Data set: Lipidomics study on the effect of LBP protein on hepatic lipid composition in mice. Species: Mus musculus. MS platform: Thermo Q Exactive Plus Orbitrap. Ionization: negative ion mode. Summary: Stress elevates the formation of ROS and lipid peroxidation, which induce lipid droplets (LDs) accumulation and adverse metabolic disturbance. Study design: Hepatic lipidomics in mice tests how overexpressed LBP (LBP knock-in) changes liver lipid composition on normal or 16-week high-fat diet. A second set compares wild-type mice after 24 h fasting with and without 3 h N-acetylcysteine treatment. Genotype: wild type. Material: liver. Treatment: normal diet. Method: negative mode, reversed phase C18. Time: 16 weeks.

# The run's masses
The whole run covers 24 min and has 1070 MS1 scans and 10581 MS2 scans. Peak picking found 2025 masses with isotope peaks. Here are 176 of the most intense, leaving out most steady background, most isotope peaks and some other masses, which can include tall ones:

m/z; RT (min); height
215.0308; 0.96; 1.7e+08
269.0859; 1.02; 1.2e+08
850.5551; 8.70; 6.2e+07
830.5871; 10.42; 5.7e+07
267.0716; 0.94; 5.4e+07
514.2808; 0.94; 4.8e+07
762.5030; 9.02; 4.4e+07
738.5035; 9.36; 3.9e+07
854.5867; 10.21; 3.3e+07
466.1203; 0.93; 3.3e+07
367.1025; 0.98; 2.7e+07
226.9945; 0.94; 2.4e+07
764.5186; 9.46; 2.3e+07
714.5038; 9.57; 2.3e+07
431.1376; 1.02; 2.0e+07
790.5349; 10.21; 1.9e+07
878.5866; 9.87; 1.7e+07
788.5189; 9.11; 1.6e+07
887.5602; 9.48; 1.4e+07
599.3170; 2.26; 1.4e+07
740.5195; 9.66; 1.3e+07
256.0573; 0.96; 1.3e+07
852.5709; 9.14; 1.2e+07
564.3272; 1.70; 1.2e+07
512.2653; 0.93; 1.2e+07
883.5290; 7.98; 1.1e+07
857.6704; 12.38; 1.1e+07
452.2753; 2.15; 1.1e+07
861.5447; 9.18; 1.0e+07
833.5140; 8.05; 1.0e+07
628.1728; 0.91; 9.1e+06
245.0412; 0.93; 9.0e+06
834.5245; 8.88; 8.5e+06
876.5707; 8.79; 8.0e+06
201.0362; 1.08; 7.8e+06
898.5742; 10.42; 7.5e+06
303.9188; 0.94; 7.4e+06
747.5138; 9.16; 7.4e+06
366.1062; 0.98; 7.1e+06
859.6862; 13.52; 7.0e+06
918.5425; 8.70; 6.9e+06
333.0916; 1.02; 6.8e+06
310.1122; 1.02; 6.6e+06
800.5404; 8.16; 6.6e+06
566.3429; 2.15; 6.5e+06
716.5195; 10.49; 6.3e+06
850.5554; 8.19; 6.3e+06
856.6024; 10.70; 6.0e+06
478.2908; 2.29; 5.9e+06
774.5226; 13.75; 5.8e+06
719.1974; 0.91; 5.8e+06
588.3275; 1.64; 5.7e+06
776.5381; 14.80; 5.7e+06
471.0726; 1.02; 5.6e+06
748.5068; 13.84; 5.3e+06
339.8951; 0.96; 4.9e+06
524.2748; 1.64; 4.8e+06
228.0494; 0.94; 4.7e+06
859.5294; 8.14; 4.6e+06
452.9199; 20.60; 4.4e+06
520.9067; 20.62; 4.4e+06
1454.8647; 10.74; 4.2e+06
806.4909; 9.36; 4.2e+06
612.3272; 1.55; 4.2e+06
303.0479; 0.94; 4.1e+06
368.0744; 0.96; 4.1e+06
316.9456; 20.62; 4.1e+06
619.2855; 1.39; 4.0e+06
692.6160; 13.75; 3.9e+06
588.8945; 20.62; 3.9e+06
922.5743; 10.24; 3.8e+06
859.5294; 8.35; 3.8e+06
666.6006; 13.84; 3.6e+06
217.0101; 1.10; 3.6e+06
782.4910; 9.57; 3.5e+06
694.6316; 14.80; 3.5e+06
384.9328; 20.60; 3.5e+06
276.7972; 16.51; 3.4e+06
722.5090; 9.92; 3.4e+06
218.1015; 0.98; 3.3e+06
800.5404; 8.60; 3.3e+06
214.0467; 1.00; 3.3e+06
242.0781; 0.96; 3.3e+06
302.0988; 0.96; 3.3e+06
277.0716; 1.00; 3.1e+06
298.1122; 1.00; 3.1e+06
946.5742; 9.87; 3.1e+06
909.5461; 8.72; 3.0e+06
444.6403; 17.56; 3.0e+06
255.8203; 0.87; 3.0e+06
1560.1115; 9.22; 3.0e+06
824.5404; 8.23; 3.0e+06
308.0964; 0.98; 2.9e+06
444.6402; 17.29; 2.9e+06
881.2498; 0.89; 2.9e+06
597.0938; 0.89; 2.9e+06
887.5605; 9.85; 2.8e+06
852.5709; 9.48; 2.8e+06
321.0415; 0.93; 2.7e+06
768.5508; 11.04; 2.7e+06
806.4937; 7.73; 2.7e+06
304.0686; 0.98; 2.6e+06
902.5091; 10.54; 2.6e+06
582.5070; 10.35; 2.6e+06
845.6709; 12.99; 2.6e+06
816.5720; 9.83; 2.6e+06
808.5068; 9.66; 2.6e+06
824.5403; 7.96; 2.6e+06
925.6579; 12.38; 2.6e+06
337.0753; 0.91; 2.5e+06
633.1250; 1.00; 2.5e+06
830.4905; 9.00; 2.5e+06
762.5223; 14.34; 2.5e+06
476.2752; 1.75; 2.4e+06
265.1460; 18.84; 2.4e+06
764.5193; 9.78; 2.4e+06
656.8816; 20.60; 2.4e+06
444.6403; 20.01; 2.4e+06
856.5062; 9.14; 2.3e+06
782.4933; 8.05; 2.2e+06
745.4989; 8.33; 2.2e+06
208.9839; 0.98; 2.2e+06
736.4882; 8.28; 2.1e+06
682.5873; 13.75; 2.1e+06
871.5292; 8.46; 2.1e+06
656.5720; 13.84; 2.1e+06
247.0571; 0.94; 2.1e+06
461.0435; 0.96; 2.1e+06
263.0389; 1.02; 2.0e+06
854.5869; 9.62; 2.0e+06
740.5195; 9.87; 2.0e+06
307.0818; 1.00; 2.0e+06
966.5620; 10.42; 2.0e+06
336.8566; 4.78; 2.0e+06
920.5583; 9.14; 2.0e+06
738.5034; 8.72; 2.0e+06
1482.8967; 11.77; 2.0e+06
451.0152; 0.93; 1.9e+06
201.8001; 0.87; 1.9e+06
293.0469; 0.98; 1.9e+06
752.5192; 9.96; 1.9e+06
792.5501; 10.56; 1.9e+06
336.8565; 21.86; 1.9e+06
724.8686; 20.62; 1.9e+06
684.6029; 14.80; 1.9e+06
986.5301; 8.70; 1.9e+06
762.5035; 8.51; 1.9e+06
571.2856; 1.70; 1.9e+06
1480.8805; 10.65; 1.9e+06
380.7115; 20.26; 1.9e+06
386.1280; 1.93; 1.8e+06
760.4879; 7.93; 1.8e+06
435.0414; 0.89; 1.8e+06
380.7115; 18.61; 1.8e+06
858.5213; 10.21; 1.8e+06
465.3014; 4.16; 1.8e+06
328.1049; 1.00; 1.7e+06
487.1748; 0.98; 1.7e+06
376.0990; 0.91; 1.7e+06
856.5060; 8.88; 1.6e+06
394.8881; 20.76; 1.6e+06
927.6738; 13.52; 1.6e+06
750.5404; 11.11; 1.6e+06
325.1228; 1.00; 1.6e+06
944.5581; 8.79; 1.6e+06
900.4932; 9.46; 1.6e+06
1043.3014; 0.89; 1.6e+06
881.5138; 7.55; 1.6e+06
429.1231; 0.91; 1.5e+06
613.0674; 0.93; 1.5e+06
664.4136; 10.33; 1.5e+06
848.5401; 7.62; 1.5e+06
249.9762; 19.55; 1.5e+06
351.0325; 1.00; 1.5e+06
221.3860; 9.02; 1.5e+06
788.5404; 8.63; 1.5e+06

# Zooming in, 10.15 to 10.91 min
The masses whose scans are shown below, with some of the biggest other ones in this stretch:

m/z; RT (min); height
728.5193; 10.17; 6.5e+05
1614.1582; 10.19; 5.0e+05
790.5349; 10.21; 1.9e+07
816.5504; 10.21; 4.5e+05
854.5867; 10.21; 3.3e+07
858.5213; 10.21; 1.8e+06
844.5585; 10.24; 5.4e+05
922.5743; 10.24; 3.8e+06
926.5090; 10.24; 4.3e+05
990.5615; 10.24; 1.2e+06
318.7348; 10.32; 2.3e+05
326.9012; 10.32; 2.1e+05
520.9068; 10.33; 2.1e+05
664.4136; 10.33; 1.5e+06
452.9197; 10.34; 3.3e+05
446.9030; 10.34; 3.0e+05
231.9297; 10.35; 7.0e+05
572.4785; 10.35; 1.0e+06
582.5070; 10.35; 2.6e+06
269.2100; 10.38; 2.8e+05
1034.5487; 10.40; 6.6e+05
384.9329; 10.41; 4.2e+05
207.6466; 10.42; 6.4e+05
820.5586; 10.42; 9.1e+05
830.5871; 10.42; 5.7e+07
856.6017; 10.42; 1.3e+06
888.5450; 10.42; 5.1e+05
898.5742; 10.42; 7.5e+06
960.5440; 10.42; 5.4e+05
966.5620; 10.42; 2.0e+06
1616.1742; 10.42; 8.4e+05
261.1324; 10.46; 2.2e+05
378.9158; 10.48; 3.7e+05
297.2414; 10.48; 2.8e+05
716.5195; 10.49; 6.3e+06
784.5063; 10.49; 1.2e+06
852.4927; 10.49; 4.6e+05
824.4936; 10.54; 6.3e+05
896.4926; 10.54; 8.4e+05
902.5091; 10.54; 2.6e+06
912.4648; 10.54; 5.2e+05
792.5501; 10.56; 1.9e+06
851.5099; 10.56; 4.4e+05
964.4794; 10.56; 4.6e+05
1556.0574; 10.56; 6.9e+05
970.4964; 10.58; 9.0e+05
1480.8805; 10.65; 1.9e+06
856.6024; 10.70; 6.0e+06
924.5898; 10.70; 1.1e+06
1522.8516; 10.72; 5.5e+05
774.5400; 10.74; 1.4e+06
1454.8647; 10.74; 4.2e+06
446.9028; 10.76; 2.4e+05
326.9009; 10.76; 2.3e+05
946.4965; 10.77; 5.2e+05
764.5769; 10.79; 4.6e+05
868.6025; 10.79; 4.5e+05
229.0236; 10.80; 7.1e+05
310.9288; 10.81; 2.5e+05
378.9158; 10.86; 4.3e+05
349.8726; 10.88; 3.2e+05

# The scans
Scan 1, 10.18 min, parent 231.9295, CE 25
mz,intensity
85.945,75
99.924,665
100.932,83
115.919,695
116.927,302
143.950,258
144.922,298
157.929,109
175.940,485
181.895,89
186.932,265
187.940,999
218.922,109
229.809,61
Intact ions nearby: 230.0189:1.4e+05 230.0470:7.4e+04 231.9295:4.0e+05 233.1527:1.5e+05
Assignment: Likely inorganic or metal-containing ion. (p = 0.80)

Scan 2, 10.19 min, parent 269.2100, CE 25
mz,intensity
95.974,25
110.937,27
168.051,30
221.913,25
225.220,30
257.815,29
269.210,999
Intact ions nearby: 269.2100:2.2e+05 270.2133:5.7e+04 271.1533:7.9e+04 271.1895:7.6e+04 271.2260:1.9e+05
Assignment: Best ion formula, uncertain: C16H29O3-. A better scan would help confirm this.

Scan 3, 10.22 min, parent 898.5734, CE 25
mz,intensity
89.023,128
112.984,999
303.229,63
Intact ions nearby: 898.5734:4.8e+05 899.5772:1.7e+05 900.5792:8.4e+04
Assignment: Ion formula C48H85NO12P-; adduct and structure open. A better scan would help confirm this. Some main peaks are unassigned, so the spectrum may be mixed.

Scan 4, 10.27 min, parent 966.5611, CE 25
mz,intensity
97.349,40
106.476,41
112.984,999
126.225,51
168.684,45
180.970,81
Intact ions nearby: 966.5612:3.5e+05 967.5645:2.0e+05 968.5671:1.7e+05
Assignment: Appears at about the same time as scan 3, and the two masses fit one molecule, C47H84NO10P, as [M+HCOO]- there and [M+HCOO+HCOONa]- here. The ion is then C49H86NNaO14P-.
Peak formulas, by exact mass:
  112.984: C2H2NaO4-

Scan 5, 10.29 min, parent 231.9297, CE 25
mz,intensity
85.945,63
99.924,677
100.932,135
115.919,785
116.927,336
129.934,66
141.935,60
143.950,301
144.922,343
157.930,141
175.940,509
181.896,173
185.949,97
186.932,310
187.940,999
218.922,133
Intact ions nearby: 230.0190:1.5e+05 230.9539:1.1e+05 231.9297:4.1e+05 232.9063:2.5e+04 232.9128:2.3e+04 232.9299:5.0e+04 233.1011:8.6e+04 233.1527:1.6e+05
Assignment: Likely inorganic or metal-containing ion. (p = 0.80)

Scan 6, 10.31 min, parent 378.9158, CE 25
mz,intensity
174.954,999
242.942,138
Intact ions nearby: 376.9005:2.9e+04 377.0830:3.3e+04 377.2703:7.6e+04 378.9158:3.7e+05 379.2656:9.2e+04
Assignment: Likely inorganic or metal-containing ion. (p = 0.80)

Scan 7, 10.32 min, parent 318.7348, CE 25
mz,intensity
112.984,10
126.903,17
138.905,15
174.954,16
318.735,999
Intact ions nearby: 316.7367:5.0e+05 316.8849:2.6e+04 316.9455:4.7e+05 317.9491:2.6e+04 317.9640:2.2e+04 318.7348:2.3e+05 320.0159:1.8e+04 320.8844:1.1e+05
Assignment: Likely inorganic or metal-containing ion. (p = 0.80)

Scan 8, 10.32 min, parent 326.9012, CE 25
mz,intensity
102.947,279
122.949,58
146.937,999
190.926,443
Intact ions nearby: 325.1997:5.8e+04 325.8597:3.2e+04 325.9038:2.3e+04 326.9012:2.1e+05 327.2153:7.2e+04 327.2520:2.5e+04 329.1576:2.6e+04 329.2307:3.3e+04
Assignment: Likely inorganic or metal-containing ion. (p = 0.80)

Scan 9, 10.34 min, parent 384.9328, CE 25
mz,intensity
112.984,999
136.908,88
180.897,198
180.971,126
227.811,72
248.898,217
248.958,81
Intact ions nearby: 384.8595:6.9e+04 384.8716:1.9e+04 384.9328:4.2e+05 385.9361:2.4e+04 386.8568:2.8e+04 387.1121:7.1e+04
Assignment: Likely inorganic or metal-containing ion. (p = 0.80)

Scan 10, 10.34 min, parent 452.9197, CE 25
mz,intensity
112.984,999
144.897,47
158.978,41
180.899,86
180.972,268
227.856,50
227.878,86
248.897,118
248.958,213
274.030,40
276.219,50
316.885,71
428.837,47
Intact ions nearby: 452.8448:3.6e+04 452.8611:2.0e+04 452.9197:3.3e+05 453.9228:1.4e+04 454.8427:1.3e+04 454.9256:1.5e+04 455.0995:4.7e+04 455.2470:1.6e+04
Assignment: Likely inorganic or metal-containing ion. (p = 0.80)

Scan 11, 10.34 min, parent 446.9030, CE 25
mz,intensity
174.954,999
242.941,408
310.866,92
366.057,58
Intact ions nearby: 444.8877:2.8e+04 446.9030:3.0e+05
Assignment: Likely inorganic or metal-containing ion. (p = 0.80)

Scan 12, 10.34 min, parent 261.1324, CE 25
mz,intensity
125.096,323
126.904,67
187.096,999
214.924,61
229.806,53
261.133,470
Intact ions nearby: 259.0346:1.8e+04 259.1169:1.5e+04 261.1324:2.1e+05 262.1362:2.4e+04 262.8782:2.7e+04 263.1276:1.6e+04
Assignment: Ion formula C12H21O6-; adduct and structure open. A better scan would help confirm this. (p = 0.93).
Peak formulas, by exact mass:
  125.096: C8H13O-
  187.096: C9H15O4- (loss of C3H6O2)
  261.133: C12H21O6- precursor

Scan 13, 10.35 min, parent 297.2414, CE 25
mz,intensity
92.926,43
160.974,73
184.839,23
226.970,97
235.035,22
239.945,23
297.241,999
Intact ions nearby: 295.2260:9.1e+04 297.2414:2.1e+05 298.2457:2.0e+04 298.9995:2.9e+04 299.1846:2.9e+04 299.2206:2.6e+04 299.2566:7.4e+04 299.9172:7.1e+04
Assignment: Ion formula C18H33O3-; adduct and structure open. A better scan would help confirm this.

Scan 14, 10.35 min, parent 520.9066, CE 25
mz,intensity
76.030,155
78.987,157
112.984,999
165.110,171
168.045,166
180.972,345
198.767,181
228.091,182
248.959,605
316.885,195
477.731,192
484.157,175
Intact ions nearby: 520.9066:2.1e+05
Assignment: Likely inorganic or metal-containing ion. (p = 0.80)

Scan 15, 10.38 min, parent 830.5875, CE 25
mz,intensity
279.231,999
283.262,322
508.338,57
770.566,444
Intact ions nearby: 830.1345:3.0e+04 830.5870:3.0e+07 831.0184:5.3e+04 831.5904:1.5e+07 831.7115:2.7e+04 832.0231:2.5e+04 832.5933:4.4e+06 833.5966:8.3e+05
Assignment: Level 3: PC 18:0_18:2 | C44H84NO8P | [M+HCOO]-.
Peak formulas, by exact mass:
  279.231: C18H31O2-
  283.262: C18H35O2-
  508.338: C25H51NO7P-
  770.566: C43H81NO8P- (loss of C2H4O2)

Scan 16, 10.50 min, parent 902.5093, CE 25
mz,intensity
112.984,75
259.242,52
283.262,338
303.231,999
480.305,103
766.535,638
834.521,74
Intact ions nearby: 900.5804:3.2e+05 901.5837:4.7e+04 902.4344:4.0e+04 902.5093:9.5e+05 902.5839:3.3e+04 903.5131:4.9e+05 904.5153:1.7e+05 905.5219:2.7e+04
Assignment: Probably PS 40:6, C46H78NO10P, as [M-H+HCOONa]-. Another ion of the same compound would help confirm this. (p = 0.84).
Peak formulas, by exact mass:
  112.984: C2H2NaO4-
  259.242: C19H31-
  283.262: C18H35O2-
  303.231: C20H31O2-
  766.535: C43H77NO8P-

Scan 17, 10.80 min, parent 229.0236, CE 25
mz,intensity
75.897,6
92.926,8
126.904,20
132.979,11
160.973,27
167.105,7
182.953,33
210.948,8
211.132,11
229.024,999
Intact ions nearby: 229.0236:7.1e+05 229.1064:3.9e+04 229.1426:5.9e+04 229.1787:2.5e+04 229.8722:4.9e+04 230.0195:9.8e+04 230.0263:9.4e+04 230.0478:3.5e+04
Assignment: Likely inorganic or metal-containing ion. (p = 0.80)

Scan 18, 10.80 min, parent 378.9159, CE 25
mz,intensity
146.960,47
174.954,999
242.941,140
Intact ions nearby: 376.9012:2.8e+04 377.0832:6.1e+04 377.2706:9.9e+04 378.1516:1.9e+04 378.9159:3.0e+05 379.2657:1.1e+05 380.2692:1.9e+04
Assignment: Likely inorganic or metal-containing ion. (p = 0.80)

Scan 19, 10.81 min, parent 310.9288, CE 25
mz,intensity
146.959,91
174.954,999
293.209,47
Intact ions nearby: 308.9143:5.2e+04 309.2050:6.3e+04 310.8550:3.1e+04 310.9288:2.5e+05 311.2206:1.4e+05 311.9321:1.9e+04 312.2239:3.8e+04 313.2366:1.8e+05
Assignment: Likely inorganic or metal-containing ion. (p = 0.80)

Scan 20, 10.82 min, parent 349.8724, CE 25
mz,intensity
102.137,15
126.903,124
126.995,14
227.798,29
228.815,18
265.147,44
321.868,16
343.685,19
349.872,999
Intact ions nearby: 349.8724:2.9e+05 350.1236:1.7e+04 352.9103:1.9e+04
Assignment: Likely inorganic or metal-containing ion. (p = 0.80)

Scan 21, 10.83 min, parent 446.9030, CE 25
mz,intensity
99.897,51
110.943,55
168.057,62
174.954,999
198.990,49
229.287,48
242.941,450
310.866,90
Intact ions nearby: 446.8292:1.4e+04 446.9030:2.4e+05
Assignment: Likely inorganic or metal-containing ion. (p = 0.80)

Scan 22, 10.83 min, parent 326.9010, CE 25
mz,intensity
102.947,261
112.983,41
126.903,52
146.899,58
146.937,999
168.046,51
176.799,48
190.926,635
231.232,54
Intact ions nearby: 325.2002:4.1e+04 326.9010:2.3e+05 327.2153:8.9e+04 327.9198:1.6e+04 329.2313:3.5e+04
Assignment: Likely inorganic or metal-containing ion. (p = 0.80)

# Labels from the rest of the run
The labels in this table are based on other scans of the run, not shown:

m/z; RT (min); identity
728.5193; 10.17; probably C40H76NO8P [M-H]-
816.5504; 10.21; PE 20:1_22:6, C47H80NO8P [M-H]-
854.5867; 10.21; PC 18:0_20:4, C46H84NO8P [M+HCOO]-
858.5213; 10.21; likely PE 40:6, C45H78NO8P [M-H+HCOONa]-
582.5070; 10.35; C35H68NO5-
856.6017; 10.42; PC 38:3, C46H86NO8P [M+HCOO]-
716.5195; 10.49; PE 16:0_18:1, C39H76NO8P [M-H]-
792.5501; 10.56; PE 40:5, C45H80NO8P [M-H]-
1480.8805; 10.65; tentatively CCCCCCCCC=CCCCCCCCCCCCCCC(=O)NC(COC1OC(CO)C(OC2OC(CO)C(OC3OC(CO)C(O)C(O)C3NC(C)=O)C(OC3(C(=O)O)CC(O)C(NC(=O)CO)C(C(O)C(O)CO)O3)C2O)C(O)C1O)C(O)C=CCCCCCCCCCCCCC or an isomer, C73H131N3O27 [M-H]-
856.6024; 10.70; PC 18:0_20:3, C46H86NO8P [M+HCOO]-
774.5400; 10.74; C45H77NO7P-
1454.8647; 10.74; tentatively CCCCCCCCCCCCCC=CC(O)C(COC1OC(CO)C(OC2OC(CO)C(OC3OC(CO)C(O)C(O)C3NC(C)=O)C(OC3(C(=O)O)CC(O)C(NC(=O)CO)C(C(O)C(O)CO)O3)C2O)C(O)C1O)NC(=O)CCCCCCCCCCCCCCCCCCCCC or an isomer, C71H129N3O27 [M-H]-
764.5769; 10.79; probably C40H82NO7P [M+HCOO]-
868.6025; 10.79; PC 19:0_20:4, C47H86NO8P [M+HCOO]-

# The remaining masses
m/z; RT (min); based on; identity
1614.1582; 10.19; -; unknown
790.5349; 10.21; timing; probably [M-H]- of the molecule that gives 858.5213 (likely PE 40:6)
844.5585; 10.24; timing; probably [M+Cl]- of the molecule that gives 854.5867 (PC 18:0_20:4)
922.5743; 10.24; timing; probably [M+HCOO+HCOONa]- of the molecule that gives 854.5867 (PC 18:0_20:4)
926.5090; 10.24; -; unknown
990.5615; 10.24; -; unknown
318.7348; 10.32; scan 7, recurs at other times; probably an inorganic or metal-containing ion (perhaps background, or a peak's tail)
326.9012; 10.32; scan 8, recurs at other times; probably an inorganic or metal-containing ion (perhaps background, or a peak's tail)
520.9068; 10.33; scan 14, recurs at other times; probably an inorganic or metal-containing ion (perhaps background, or a peak's tail)
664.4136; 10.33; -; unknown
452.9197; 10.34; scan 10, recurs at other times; probably an inorganic or metal-containing ion (perhaps background, or a peak's tail)
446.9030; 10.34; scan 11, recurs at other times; probably an inorganic or metal-containing ion (perhaps background, or a peak's tail)
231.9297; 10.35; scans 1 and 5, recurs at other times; probably an inorganic or metal-containing ion (perhaps background, or a peak's tail)
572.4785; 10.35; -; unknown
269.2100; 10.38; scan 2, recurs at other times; tentatively C16H29O3- (perhaps background, or a peak's tail)
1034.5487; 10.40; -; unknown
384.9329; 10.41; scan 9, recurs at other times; probably an inorganic or metal-containing ion (perhaps background, or a peak's tail)
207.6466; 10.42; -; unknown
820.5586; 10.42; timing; probably [M+Cl]- of the molecule that gives 830.5871 (PC 18:0_18:2)
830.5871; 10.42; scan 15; PC 18:0_18:2, C44H84NO8P [M+HCOO]-
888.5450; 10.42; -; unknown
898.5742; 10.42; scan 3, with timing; probably C48H85NO12P- (the spectrum may be mixed), though it may just be [M+HCOO+HCOONa]- of the molecule that gives 830.5871 (PC 18:0_18:2)
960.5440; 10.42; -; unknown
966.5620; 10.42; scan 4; tentatively C49H86NNaO14P-
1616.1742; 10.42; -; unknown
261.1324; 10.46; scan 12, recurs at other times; probably C12H21O6- (perhaps background, or a peak's tail)
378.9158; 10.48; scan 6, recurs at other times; probably an inorganic or metal-containing ion (perhaps background, or a peak's tail)
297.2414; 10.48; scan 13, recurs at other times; probably C18H33O3- (perhaps background, or a peak's tail)
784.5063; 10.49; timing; probably [M-H+HCOONa]- of the molecule that gives 716.5195 (PE 16:0_18:1)
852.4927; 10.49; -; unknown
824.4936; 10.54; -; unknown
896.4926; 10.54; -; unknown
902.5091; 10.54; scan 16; likely PS 40:6, C46H78NO10P [M-H+HCOONa]-
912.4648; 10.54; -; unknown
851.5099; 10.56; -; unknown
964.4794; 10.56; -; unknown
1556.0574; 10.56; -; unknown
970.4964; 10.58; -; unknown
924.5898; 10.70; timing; probably [M+HCOO+HCOONa]- of the molecule that gives 856.6024 (PC 18:0_20:3)
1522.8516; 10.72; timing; probably [M-H+HCOONa]- of the molecule that gives 1454.8647 (C71H129N3O27)
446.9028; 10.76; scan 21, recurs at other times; probably an inorganic or metal-containing ion (perhaps background, or a peak's tail)
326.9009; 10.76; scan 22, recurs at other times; probably an inorganic or metal-containing ion (perhaps background, or a peak's tail)
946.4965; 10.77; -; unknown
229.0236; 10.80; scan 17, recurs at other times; probably an inorganic or metal-containing ion (perhaps background, or a peak's tail)
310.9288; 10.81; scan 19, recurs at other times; probably an inorganic or metal-containing ion (perhaps background, or a peak's tail)
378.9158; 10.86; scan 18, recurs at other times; probably an inorganic or metal-containing ion (perhaps background, or a peak's tail)
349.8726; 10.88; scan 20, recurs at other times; probably an inorganic or metal-containing ion (perhaps background, or a peak's tail)

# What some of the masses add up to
- At 10.21 min, 3 masses probably come from one molecule, PC 18:0_20:4 (C46H84NO8P): 854.5867 [M+HCOO]-, 844.5585 [M+Cl]- and 922.5743 [M+HCOO+HCOONa]-.
- At 10.21 min, 2 masses probably come from one molecule, likely PE 40:6 (C45H78NO8P): 858.5213 [M-H+HCOONa]- and 790.5349 [M-H]-.
- At 10.42 min, 2 masses probably come from one molecule, PC 18:0_18:2 (C44H84NO8P): 830.5871 [M+HCOO]- and 820.5586 [M+Cl]-.
- At 10.49 min, 2 masses probably come from one molecule, PE 16:0_18:1 (C39H76NO8P): 716.5195 [M-H]- and 784.5063 [M-H+HCOONa]-.
- At 10.70 min, 2 masses probably come from one molecule, PC 18:0_20:3 (C46H86NO8P): 856.6024 [M+HCOO]- and 924.5898 [M+HCOO+HCOONa]-.
- At 10.74 min, 2 masses probably come from one molecule, tentatively CCCCCCCCCCCCCC=CC(O)C(COC1OC(CO)C(OC2OC(CO)C(OC3OC(CO)C(O)C(O)C3NC(C)=O)C(OC3(C(=O)O)CC(O)C(NC(=O)CO)C(C(O)C(O)CO)O3)C2O)C(O)C1O)NC(=O)CCCCCCCCCCCCCCCCCCCCC or an isomer (C71H129N3O27): 1454.8647 [M-H]- and 1522.8516 [M-H+HCOONa]-.